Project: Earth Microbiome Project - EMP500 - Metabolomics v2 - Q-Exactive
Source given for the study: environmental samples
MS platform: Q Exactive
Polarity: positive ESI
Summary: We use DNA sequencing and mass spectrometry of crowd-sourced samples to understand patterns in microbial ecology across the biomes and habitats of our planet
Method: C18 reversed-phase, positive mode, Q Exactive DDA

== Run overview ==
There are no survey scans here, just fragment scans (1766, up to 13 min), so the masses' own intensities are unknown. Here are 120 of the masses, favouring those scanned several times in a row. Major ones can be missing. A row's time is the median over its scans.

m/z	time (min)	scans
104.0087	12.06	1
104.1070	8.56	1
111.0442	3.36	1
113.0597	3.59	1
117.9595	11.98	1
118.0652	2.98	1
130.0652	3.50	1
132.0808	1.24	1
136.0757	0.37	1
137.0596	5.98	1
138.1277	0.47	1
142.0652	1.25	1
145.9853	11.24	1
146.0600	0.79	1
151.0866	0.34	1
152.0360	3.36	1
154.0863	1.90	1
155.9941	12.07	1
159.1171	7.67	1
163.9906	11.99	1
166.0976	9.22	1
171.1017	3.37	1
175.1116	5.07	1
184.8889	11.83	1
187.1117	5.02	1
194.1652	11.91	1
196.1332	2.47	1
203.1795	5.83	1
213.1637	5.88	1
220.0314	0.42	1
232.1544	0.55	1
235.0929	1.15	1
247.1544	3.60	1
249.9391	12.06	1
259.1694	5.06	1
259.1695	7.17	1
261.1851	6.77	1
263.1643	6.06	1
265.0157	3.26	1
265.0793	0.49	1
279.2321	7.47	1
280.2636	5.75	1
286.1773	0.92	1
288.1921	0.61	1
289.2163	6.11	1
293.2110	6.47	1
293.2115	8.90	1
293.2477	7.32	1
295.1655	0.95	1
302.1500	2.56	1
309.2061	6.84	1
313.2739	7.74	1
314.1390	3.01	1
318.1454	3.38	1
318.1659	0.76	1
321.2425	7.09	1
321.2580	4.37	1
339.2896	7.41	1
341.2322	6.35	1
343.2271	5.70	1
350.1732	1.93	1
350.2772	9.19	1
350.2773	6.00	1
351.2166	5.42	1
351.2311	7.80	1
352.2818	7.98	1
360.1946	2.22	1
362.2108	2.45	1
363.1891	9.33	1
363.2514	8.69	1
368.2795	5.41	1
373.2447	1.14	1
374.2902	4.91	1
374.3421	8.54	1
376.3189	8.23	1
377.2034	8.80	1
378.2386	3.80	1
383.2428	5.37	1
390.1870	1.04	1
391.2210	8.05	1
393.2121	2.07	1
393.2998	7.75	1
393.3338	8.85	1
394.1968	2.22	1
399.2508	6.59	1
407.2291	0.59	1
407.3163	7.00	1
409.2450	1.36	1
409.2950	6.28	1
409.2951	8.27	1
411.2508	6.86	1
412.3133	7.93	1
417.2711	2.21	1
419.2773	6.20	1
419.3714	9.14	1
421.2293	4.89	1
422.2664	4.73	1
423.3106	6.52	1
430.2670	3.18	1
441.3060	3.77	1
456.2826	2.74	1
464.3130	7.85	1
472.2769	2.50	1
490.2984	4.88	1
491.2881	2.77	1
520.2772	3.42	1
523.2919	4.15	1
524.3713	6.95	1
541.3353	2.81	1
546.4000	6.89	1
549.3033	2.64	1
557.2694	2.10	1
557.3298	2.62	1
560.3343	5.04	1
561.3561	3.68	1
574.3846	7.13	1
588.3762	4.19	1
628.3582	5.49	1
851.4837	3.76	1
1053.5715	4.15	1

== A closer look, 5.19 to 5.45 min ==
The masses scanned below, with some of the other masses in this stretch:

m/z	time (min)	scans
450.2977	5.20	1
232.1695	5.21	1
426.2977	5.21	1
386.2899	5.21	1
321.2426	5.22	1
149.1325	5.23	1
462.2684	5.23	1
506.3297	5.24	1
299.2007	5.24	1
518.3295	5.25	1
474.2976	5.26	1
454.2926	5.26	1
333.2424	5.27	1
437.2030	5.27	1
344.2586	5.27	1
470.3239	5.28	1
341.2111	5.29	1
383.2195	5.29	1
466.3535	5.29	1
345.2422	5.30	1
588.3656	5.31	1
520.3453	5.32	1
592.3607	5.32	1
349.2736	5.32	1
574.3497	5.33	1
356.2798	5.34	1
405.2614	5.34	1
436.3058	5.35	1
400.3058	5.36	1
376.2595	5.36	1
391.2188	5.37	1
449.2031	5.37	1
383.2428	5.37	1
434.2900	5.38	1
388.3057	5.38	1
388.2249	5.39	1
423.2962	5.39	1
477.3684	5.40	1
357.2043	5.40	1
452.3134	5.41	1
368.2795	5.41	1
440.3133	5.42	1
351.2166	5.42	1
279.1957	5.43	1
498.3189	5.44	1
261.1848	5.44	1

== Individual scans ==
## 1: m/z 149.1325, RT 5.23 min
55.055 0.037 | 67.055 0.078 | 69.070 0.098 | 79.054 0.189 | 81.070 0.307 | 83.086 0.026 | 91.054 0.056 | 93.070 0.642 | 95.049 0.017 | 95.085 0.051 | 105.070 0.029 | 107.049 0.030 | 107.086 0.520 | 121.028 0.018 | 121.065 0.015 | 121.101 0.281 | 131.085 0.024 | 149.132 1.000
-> Ion formula C11H17+; adduct and structure open. May be an in-source fragment. Estimated probability 1.00.
Peak assignments:
  55.055 = C4H7+ (loss of C7H10)
  67.055 = C5H7+ (loss of C6H10)
  69.070 = C5H9+ (loss of C6H8)
  79.054 = C6H7+ (loss of C5H10)
  81.070 = C6H9+ (loss of C5H8)
  83.086 = C6H11+ (loss of C5H6)
  91.054 = C7H7+ (loss of C4H10)
  93.070 = C7H9+ (loss of C4H8)
  95.085 = C7H11+ (loss of C4H6)
  105.070 = C8H9+ (loss of C3H8)
  107.086 = C8H11+ (loss of C3H6)
  121.101 = C9H13+ (loss of C2H4)
  149.132 = C11H17+ precursor

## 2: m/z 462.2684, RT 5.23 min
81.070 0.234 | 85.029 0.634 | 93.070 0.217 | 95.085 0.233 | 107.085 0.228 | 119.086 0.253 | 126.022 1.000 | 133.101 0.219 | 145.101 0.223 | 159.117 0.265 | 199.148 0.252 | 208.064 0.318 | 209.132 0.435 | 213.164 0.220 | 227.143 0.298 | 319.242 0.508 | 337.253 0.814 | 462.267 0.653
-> Ion C26H40NO4S+, likely [M+H-2H2O]+ of C26H43NO6S; structure open. Estimated probability 0.82. Likely class: Steroids and steroid derivatives.
Peak assignments:
  81.070 = C6H9+
  85.029 = C4H5O2+
  93.070 = C7H9+
  95.085 = C7H11+
  107.085 = C8H11+
  119.086 = C9H11+
  126.022 = C2H8NO3S+
  133.101 = C10H13+
  145.101 = C11H13+
  159.117 = C12H15+
  199.148 = C15H19+
  208.064 = C7H14NO4S+
  209.132 = C16H17+
  213.164 = C16H21+
  227.143 = C16H19O+
  319.242 = C24H31+
  337.253 = C24H33O+
  462.267 = C26H40NO4S+ precursor

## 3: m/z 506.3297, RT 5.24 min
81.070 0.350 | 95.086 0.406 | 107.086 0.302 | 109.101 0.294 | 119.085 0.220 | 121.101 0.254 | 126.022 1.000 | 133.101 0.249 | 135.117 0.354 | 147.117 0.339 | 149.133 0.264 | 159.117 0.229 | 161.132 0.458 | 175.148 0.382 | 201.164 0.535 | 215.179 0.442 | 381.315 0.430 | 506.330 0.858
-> Tentatively 3alpha,7alpha-dihydroxy-5beta-cholestan-26-oyl taurine, CC(CCCC(C)C1CCC2C3C(O)CC4CC(O)CCC4(C)C3CCC12C)C(=O)NCCS(=O)(=O)O or a related isomer (C29H51NO6S, [M+H-2H2O]+). Estimated probability 0.51. Likely class: Steroids and steroid derivatives.
Candidates for C29H51NO6S [M+H-2H2O]+, with the chance of each:
  3alpha,7alpha-dihydroxy-5beta-cholestan-26-oyl taurine, CC(CCCC(C)C1CCC2C3C(O)CC4CC(O)CCC4(C)C3CCC12C)C(=O)NCCS(=O)(=O)O (0.39)
  other (0.61)
Peak assignments:
  81.070 = C6H9+
  95.086 = C7H11+
  107.086 = C8H11+
  109.101 = C8H13+
  119.085 = C9H11+
  121.101 = C9H13+
  126.022 = C2H8NO3S+
  133.101 = C10H13+
  135.117 = C10H15+
  147.117 = C11H15+
  149.133 = C11H17+
  159.117 = C12H15+
  161.132 = C12H17+
  175.148 = C13H19+
  201.164 = C15H21+
  215.179 = C16H23+
  381.315 = C27H41O+
  506.330 = C29H48NO4S+ precursor

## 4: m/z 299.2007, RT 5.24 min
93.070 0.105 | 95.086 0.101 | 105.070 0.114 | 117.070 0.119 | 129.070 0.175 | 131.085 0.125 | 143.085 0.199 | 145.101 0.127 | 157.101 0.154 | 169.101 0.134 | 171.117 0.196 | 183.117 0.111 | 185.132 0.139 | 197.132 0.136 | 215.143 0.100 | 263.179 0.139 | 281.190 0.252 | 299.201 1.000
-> Ion formula C20H27O2+; adduct and structure open. Estimated probability 1.00.
Peak assignments:
  93.070 = C7H9+
  95.086 = C7H11+
  105.070 = C8H9+
  117.070 = C9H9+
  129.070 = C10H9+
  131.085 = C10H11+
  143.085 = C11H11+
  145.101 = C11H13+
  157.101 = C12H13+
  169.101 = C13H13+
  171.117 = C13H15+
  183.117 = C14H15+
  185.132 = C14H17+
  197.132 = C15H17+
  215.143 = C15H19O+ (loss of C5H8O)
  263.179 = C20H23+ (loss of 2 H2O)
  281.190 = C20H25O+ (loss of H2O)
  299.201 = C20H27O2+ precursor

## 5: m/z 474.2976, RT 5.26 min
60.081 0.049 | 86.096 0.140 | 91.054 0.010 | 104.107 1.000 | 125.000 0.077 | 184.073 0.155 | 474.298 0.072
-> Tentative composition C24H45NO6P+. Estimated probability 0.74. Likely class: Glycerophospholipids.
Peak assignments:
  60.081 = C3H10N+
  86.096 = C5H12N+
  104.107 = C5H14NO+
  125.000 = C2H6O4P+
  184.073 = C5H15NO4P+
  474.298 = C24H45NO6P+ precursor

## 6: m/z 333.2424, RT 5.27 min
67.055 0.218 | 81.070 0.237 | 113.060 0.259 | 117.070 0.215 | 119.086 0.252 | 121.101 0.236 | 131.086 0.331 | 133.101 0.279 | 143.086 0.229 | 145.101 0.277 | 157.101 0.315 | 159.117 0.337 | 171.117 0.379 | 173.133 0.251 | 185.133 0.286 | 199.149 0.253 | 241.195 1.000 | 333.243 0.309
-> Ion formula C21H33O3+; adduct and structure open. Estimated probability 0.99.
Peak assignments:
  67.055 = C5H7+
  81.070 = C6H9+
  113.060 = C6H9O2+
  117.070 = C9H9+
  119.086 = C9H11+
  121.101 = C9H13+
  131.086 = C10H11+
  133.101 = C10H13+
  143.086 = C11H11+
  145.101 = C11H13+
  157.101 = C12H13+
  159.117 = C12H15+
  171.117 = C13H15+
  173.133 = C13H17+
  185.133 = C14H17+
  199.149 = C15H19+
  241.195 = C18H25+ (loss of C3H8O3)
  333.243 = C21H33O3+ precursor

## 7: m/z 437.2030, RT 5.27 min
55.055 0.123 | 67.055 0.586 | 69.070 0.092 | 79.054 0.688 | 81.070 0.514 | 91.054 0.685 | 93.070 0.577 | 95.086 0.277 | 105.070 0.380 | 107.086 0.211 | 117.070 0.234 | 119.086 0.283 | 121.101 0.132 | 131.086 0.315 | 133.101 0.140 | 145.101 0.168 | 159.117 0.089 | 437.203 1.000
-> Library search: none. Ranked ion formulas (unconfirmed): C19H33O11+ 0.51; C20H29N4O7+ 0.40; C31H30Cl+ 0.08. Top candidate: [M+H]+ of C19H32O11. Under C19H33O11+: fragments: 159.117 C12H15+, 145.101 C11H13+, 133.101 C10H13+, 131.086 C10H11+, 121.101 C9H13+, 119.086 C9H11+, 117.070 C9H9+, 107.086 C8H11+, 105.070 C8H9+, 95.086 C7H11+, 93.070 C7H9+, 91.054 C7H7+, 81.070 C6H9+, 79.054 C6H7+, 69.070 C5H9+, 67.055 C5H7+, 55.055 C4H7+.

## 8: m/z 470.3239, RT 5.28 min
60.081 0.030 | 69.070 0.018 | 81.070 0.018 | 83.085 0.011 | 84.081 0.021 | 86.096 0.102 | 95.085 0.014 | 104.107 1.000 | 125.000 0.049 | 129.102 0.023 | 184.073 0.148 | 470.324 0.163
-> Tentative composition C22H49NO7P+. Estimated probability 0.74.
Peak assignments:
  86.096 = C5H12N+
  104.107 = C5H14NO+
  125.000 = C2H6O4P+
  184.073 = C5H15NO4P+
  470.324 = C22H49NO7P+ precursor

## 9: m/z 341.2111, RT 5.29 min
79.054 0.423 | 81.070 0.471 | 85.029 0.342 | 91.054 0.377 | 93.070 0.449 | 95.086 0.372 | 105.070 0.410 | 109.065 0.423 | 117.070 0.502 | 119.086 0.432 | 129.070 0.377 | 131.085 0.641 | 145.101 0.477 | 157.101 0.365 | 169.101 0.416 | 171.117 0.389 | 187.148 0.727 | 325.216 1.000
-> Ion formula C22H29O3+; adduct and structure open. Estimated probability 1.00.
Peak assignments:
  79.054 = C6H7+
  81.070 = C6H9+
  85.029 = C4H5O2+
  91.054 = C7H7+
  93.070 = C7H9+
  95.086 = C7H11+
  105.070 = C8H9+
  109.065 = C7H9O+
  117.070 = C9H9+
  119.086 = C9H11+
  129.070 = C10H9+
  131.085 = C10H11+
  145.101 = C11H13+
  157.101 = C12H13+
  169.101 = C13H13+
  171.117 = C13H15+
  187.148 = C14H19+

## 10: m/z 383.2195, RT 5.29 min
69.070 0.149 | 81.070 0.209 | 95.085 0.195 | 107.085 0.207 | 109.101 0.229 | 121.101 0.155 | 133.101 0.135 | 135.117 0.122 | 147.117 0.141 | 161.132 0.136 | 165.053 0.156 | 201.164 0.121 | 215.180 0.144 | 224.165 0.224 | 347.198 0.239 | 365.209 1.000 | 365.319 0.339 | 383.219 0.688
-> Tentatively Iloprost, CC#CCC(C)C(O)C=CC1C(O)CC2CC(=CCCCC(=O)O)CC21 (C22H32O4, [M+Na]+). Estimated probability 0.56.
Candidates for C22H32O4 [M+Na]+, with the chance of each:
  Iloprost, CC#CCC(C)C(O)C=CC1C(O)CC2CC(=CCCCC(=O)O)CC21 (0.56)
  other (0.44)
Peak assignments:
  69.070 = C5H9+
  81.070 = C6H9+
  95.085 = C7H11+
  107.085 = C8H11+
  109.101 = C8H13+
  121.101 = C9H13+
  133.101 = C10H13+
  135.117 = C10H15+
  147.117 = C11H15+
  161.132 = C12H17+
  165.053 = C7H10NaO3+
  201.164 = C15H21+
  215.180 = C16H23+
  365.209 = C22H30NaO3+ (loss of H2O)
  383.219 = C22H32NaO4+ precursor

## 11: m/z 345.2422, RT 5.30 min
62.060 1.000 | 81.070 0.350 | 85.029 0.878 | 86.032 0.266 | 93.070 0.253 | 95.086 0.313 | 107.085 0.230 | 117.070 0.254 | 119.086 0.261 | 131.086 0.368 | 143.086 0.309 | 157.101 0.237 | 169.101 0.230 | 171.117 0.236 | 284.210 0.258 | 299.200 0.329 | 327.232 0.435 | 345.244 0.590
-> Ion formula C22H33O3+; adduct and structure open. Estimated probability 0.97.
Peak assignments:
  81.070 = C6H9+
  85.029 = C4H5O2+
  93.070 = C7H9+
  95.086 = C7H11+
  107.085 = C8H11+
  117.070 = C9H9+
  119.086 = C9H11+
  131.086 = C10H11+
  143.086 = C11H11+
  157.101 = C12H13+
  169.101 = C13H13+
  171.117 = C13H15+
  299.200 = C20H27O2+ (loss of C2H6O)
  327.232 = C22H31O2+ (loss of H2O)
  345.244 = C22H33O3+ precursor

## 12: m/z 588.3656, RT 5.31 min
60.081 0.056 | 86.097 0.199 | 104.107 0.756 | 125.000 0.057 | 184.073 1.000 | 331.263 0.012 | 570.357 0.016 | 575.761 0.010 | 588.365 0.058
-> Lipid PC 22:3 (C30H54NO8P, [M+H]+); chains and positions are not fixed. Estimated probability 0.95.
Peak assignments:
  60.081 = C3H10N+
  86.097 = C5H12N+
  104.107 = C5H14NO+
  125.000 = C2H6O4P+
  184.073 = C5H15NO4P+
  588.365 = C30H55NO8P+ precursor

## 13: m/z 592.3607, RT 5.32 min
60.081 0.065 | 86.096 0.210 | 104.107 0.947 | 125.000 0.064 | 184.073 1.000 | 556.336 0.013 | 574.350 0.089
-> Tentative composition C29H55NO9P+. Estimated probability 0.60.
Peak assignments:
  60.081 = C3H10N+
  86.096 = C5H12N+
  104.107 = C5H14NO+
  125.000 = C2H6O4P+
  184.073 = C5H15NO4P+
  574.350 = C29H53NO8P+ (loss of H2O)

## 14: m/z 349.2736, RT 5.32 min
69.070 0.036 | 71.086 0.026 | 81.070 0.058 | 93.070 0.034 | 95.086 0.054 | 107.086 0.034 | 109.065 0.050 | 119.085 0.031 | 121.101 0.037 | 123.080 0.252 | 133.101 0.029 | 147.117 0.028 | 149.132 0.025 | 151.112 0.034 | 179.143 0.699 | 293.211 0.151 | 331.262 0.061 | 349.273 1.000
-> Ion C22H37O3+, likely [M+H]+ of C22H36O3; structure open. Estimated probability 0.79.
Candidates for C22H36O3 [M+H]+, with the chance of each:
  12,15-Epoxy-13,14-dimethyleicosa-10,12,14-trienoic acid, CCCCCc1oc(C=CCCCCCCCCC(=O)O)c(C)c1C (0.38)
  other (0.62)
Peak assignments:
  69.070 = C5H9+
  81.070 = C6H9+
  93.070 = C7H9+
  95.086 = C7H11+
  107.086 = C8H11+
  109.065 = C7H9O+
  119.085 = C9H11+
  121.101 = C9H13+
  123.080 = C8H11O+
  133.101 = C10H13+
  151.112 = C10H15O+
  179.143 = C12H19O+
  293.211 = C18H29O3+ (loss of C4H8)
  331.262 = C22H35O2+ (loss of H2O)
  349.273 = C22H37O3+ precursor

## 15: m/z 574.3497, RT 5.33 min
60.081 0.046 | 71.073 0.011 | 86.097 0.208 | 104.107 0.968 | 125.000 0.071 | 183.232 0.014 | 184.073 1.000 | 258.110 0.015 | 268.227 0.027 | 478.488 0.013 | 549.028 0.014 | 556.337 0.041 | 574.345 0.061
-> Tentative composition C29H53NO8P+.
Peak assignments:
  60.081 = C3H10N+
  86.097 = C5H12N+
  104.107 = C5H14NO+
  125.000 = C2H6O4P+
  184.073 = C5H15NO4P+
  574.345 = C29H53NO8P+ precursor

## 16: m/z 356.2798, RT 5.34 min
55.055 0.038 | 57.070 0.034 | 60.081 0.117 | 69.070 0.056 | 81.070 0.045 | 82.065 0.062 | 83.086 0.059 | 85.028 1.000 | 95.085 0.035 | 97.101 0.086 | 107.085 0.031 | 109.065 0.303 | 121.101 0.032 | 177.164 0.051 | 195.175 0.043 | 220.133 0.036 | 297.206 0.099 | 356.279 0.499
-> [M+H]+ of CAR 13:1, C20H37NO4 (rule-based lipid annotation). The chain is known only by its carbons and double bonds.
Peak assignments:
  60.081 = C3H10N+
  69.070 = C5H9+
  81.070 = C6H9+
  82.065 = C5H8N+
  83.086 = C6H11+
  85.028 = C4H5O2+
  97.101 = C7H13+
  109.065 = C7H9O+
  177.164 = C13H21+
  195.175 = C13H23O+
  297.206 = C17H29O4+ (loss of C3H9N)
  356.279 = C20H38NO4+ precursor

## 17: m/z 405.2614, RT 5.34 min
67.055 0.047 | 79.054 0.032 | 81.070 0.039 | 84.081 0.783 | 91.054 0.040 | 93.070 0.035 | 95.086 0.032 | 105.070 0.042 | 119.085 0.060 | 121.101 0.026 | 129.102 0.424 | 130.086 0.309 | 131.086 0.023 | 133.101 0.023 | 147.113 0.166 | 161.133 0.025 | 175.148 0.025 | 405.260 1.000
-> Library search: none. Ranked ion formulas (unconfirmed): C20H33N6O3+ 0.80. Top candidate: [M+H]+ of C20H32N6O3. Under C20H33N6O3+: assigned ions: 147.113 C6H15N2O2+, 130.086 C6H12NO2+, 129.102 C6H13N2O+, 119.085 C9H11+, 105.070 C8H9+, 95.086 C7H11+, 93.070 C7H9+, 91.054 C7H7+, 84.081 C5H10N+, 81.070 C6H9+, 79.054 C6H7+, 67.055 C5H7+.

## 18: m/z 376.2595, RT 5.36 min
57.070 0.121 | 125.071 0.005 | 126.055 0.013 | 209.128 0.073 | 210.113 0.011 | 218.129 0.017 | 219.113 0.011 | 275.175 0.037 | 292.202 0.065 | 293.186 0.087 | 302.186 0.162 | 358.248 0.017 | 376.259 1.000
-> Likely CC(C)(C)C(=O)Nc1cc(NC(=O)C(C)(C)C)cc(NC(=O)C(C)(C)C)c1 (C21H33N3O3, [M+H]+). Estimated probability 0.75. Likely class: Benzene and substituted derivatives.
Candidates for C21H33N3O3 [M+H]+, with the chance of each:
  CC(C)(C)C(=O)Nc1cc(NC(=O)C(C)(C)C)cc(NC(=O)C(C)(C)C)c1 (0.75)
  other (0.25)
Peak assignments:
  57.070 = C4H9+ from *C(C)(C)C
  126.055 = C6H8NO2+
  209.128 = C11H17N2O2+
  210.113 = C11H16NO3+
  218.129 = C12H16N3O+
  219.113 = C12H15N2O2+
  275.175 = C16H23N2O2+ from *c1cc(NC(=O)C(C)(C)C)cc(NC(=O)C(C)(C)C)c1
  292.202 = C16H26N3O2+ from *Nc1cc(NC(=O)C(C)(C)C)cc(NC(=O)C(C)(C)C)c1
  293.186 = C16H25N2O3+ (loss of C5H9N)
  302.186 = C17H24N3O2+ (loss of C4H10O)
  358.248 = C21H32N3O2+ (loss of H2O)
  376.259 = C21H34N3O3+ precursor

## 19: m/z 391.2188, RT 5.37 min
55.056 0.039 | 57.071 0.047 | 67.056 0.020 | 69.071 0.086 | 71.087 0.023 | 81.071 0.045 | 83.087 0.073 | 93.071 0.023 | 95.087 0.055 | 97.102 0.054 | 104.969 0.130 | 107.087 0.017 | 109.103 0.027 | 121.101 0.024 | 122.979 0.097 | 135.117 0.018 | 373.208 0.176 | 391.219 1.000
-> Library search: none. Formula: undetermined. Mass differences fit H2O to 373.208. By mass alone: 135.117 C10H15+, 121.101 C9H13+.

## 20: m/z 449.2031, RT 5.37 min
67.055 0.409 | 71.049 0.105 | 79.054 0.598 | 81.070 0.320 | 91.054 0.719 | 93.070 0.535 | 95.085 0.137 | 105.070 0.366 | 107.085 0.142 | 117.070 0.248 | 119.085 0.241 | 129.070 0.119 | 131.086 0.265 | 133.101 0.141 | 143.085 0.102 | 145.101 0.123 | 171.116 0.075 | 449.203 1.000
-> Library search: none. Ranked ion formulas (unconfirmed): C21H29N4O7+ 0.36; C20H33O11+ 0.29. By mass alone: 171.116 C13H15+, 145.101 C11H13+, 143.085 C11H11+, 133.101 C10H13+, 131.086 C10H11+, 129.070 C10H9+, 119.085 C9H11+, 117.070 C9H9+, 107.085 C8H11+, 105.070 C8H9+, 95.085 C7H11+, 93.070 C7H9+, 91.054 C7H7+, 81.070 C6H9+, 79.054 C6H7+, 71.049 C4H7O+, 67.055 C5H7+. Possible markers: 91.054 (benzyl or tropylium).

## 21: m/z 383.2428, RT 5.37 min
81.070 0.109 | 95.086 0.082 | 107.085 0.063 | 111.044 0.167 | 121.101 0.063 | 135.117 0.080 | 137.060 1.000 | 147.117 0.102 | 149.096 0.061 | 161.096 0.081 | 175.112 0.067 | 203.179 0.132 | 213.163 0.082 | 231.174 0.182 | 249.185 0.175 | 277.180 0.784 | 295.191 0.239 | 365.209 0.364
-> Ion C21H35O6+, likely [M+H]+ of C21H34O6; structure open. Estimated probability 0.80.
Peak assignments:
  81.070 = C6H9+
  95.086 = C7H11+
  107.085 = C8H11+
  111.044 = C6H7O2+
  121.101 = C9H13+
  135.117 = C10H15+
  137.060 = C8H9O2+
  147.117 = C11H15+
  149.096 = C10H13O+
  161.096 = C11H13O+
  175.112 = C12H15O+
  203.179 = C15H23+
  231.174 = C16H23O+
  249.185 = C16H25O2+
  277.180 = C17H25O3+
  295.191 = C17H27O4+ (loss of C4H8O2)

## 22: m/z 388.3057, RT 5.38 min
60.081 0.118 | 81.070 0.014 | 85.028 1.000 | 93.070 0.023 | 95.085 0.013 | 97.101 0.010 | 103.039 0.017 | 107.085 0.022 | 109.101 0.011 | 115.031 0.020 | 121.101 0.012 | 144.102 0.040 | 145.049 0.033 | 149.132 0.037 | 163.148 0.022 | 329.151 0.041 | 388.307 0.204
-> CAR 14:0;O, C21H41NO5, [M+H]+; acylcarnitine by its class-specific fragments. Only the carbons, unsaturation and extra oxygens of the chain are known.
Peak assignments:
  60.081 = C3H10N+
  85.028 = C4H5O2+
  388.307 = C21H42NO5+ precursor

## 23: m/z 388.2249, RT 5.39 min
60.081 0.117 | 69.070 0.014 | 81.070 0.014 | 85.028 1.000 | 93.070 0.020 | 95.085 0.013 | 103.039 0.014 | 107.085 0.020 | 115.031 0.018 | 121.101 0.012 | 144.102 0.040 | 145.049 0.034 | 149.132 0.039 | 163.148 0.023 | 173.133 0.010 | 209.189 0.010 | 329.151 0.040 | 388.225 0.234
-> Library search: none. Ranked ion formulas (unconfirmed): C19H35NO5P+ 0.30. By mass alone: 85.028 C4H5O2+, 60.081 C3H10N+. Possible markers: 85.028 (the acylcarnitine marker).

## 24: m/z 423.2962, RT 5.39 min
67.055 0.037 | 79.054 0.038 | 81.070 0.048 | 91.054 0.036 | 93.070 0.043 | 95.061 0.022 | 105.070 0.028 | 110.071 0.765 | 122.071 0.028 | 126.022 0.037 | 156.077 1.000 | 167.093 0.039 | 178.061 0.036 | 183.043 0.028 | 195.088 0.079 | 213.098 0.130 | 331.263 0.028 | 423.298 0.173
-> Ion C22H39N4O4+, likely [M+H]+ of C22H38N4O4; structure open. Estimated probability 0.82.
Candidates for C22H38N4O4 [M+H]+, with the chance of each:
  CCCCCCCCCCCCC(=O)NCCC(=O)NC(Cc1cnc[nH]1)C(=O)O (0.13)
  CCCCCCCCCCCCCC(=O)NCC(=O)NC(Cc1cnc[nH]1)C(=O)O (in silico) (0.06)
  CCCCCCCCCCC(=O)NC(C(=O)NC(Cc1cnc[nH]1)C(=O)O)C(C)C (in silico) (0.03)
  other (0.78)
Peak assignments:
  81.070 = C6H9+
  93.070 = C7H9+
  110.071 = C5H8N3+
  156.077 = C6H10N3O2+
  195.088 = C8H11N4O2+
  213.098 = C8H13N4O3+
  423.298 = C22H39N4O4+ precursor

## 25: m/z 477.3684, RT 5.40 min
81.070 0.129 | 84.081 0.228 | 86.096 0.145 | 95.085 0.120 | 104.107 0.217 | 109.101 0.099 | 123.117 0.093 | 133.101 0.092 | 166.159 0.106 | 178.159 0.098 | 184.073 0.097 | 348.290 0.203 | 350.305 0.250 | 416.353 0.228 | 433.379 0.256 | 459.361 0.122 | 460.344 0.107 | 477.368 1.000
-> Level 4: C28H48N2O4 | [M+H]+.
Peak assignments:
  81.070 = C6H9+
  84.081 = C5H10N+
  86.096 = C5H12N+
  95.085 = C7H11+
  104.107 = C5H14NO+
  109.101 = C8H13+
  123.117 = C9H15+
  133.101 = C10H13+
  166.159 = C11H20N+
  178.159 = C12H20N+
  348.290 = C22H38NO2+
  350.305 = C22H40NO2+
  416.353 = C27H46NO2+ (loss of CH3NO2)
  433.379 = C27H49N2O2+ (loss of CO2)
  460.344 = C28H46NO4+ (loss of NH3)
  477.368 = C28H49N2O4+ precursor

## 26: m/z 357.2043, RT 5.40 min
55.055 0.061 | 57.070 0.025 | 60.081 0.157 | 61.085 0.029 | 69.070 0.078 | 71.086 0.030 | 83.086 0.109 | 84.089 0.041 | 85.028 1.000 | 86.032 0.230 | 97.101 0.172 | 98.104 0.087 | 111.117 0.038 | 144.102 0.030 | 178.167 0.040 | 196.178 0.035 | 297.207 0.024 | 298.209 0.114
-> Tentative composition C20H30NaO4+. This scan alone may not settle the call. Estimated probability 0.80.
Peak assignments:
  55.055 = C4H7+
  69.070 = C5H9+
  83.086 = C6H11+
  85.028 = C4H5O2+
  97.101 = C7H13+

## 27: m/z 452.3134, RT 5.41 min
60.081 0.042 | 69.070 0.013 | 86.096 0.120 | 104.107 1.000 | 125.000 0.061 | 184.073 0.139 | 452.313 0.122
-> Ion C22H47NO6P+, likely [M+H]+ of C22H46NO6P; structure open. Estimated probability 0.95. Likely class: Glycerophospholipids.
Peak assignments:
  60.081 = C3H10N+
  86.096 = C5H12N+
  104.107 = C5H14NO+
  125.000 = C2H6O4P+
  184.073 = C5H15NO4P+
  452.313 = C22H47NO6P+ precursor

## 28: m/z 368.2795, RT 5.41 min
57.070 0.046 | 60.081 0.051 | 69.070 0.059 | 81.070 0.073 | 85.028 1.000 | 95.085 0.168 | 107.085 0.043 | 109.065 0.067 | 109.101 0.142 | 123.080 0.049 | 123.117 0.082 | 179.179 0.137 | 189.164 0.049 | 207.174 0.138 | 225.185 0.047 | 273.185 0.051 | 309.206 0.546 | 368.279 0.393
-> Fragments are those of a acylcarnitine. Mass fits CAR 14:2, C21H37NO4, as [M+H]+. The chain is known only by its carbons and double bonds.
Peak assignments:
  57.070 = C4H9+
  60.081 = C3H10N+
  69.070 = C5H9+
  81.070 = C6H9+
  85.028 = C4H5O2+
  95.085 = C7H11+
  107.085 = C8H11+
  109.065 = C7H9O+
  109.101 = C8H13+
  123.080 = C8H11O+
  123.117 = C9H15+
  179.179 = C13H23+
  189.164 = C14H21+
  207.174 = C14H23O+
  225.185 = C14H25O2+
  273.185 = C18H25O2+
  309.206 = C18H29O4+ (loss of C3H9N)
  368.279 = C21H38NO4+ precursor

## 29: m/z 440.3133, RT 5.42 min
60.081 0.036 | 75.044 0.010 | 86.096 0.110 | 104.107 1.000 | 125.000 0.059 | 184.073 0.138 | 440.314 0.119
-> Ion C21H47NO6P+, likely [M+H]+ of C21H46NO6P; structure open. Estimated probability 0.98. Likely class: Glycerophospholipids.
Peak assignments:
  86.096 = C5H12N+
  104.107 = C5H14NO+
  125.000 = C2H6O4P+
  184.073 = C5H15NO4P+
  440.314 = C21H47NO6P+ precursor

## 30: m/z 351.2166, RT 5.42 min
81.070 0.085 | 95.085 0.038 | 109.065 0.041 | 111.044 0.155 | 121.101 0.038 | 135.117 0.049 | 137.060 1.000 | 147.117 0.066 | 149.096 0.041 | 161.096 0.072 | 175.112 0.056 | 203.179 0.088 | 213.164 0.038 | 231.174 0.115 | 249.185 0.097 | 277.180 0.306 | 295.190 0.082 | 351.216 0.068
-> Ion formula C20H31O5+; adduct and structure open. Estimated probability 0.99.
Peak assignments:
  81.070 = C6H9+
  109.065 = C7H9O+
  111.044 = C6H7O2+
  135.117 = C10H15+
  137.060 = C8H9O2+
  147.117 = C11H15+
  149.096 = C10H13O+
  161.096 = C11H13O+
  175.112 = C12H15O+
  203.179 = C15H23+
  231.174 = C16H23O+
  249.185 = C16H25O2+
  277.180 = C17H25O3+ (loss of C3H6O2)
  295.190 = C17H27O4+ (loss of C3H4O)
  351.216 = C20H31O5+ precursor

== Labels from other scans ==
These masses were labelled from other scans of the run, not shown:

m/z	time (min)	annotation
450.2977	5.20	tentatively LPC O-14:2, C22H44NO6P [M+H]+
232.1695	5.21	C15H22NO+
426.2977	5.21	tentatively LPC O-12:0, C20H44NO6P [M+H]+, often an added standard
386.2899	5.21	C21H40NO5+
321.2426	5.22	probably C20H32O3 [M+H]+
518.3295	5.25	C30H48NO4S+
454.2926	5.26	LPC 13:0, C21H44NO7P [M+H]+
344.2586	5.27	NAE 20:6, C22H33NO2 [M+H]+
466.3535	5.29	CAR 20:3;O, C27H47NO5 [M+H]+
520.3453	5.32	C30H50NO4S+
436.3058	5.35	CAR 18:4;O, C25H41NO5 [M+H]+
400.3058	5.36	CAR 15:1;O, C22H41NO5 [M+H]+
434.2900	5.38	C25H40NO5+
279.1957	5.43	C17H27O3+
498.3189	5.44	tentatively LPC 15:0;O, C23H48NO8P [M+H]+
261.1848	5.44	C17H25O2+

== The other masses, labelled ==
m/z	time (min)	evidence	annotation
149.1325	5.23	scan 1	C11H17+
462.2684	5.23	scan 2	probably C26H43NO6S [M+H-2H2O]+
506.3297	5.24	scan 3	tentatively 3alpha,7alpha-dihydroxy-5beta-cholestan-26-oyl taurine or an isomer, C29H51NO6S [M+H-2H2O]+
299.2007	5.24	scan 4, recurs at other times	C20H27O2+ (perhaps background, or a peak's tail)
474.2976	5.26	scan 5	tentatively C24H45NO6P+
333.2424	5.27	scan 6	C21H33O3+
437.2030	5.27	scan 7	unknown
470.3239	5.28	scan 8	tentatively C22H49NO7P+
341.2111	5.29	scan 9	C22H29O3+
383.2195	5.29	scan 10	tentatively Iloprost, C22H32O4 [M+Na]+
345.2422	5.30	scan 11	C22H33O3+
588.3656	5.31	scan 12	PC 22:3, C30H54NO8P [M+H]+
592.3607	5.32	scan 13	tentatively C29H55NO9P+
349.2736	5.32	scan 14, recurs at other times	probably C22H36O3 [M+H]+ (perhaps background, or a peak's tail)
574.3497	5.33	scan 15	tentatively C29H53NO8P+
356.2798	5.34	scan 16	CAR 13:1, C20H37NO4 [M+H]+
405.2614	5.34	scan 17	unknown
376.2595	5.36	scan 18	likely CC(C)(C)C(=O)Nc1cc(NC(=O)C(C)(C)C)cc(NC(=O)C(C)(C)C)c1, C21H33N3O3 [M+H]+, usually a lab contaminant
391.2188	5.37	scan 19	unknown
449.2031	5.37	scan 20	unknown
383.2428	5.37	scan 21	probably C21H34O6 [M+H]+
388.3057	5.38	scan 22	CAR 14:0;O, C21H41NO5 [M+H]+
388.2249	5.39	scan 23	unknown
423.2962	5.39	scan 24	probably C22H38N4O4 [M+H]+
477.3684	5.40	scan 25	probably C28H48N2O4 [M+H]+
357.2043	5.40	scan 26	tentatively C20H30NaO4+
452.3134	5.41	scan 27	probably C22H46NO6P [M+H]+
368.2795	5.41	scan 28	CAR 14:2, C21H37NO4 [M+H]+
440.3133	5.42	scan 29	probably C21H46NO6P [M+H]+
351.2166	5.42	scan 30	C20H31O5+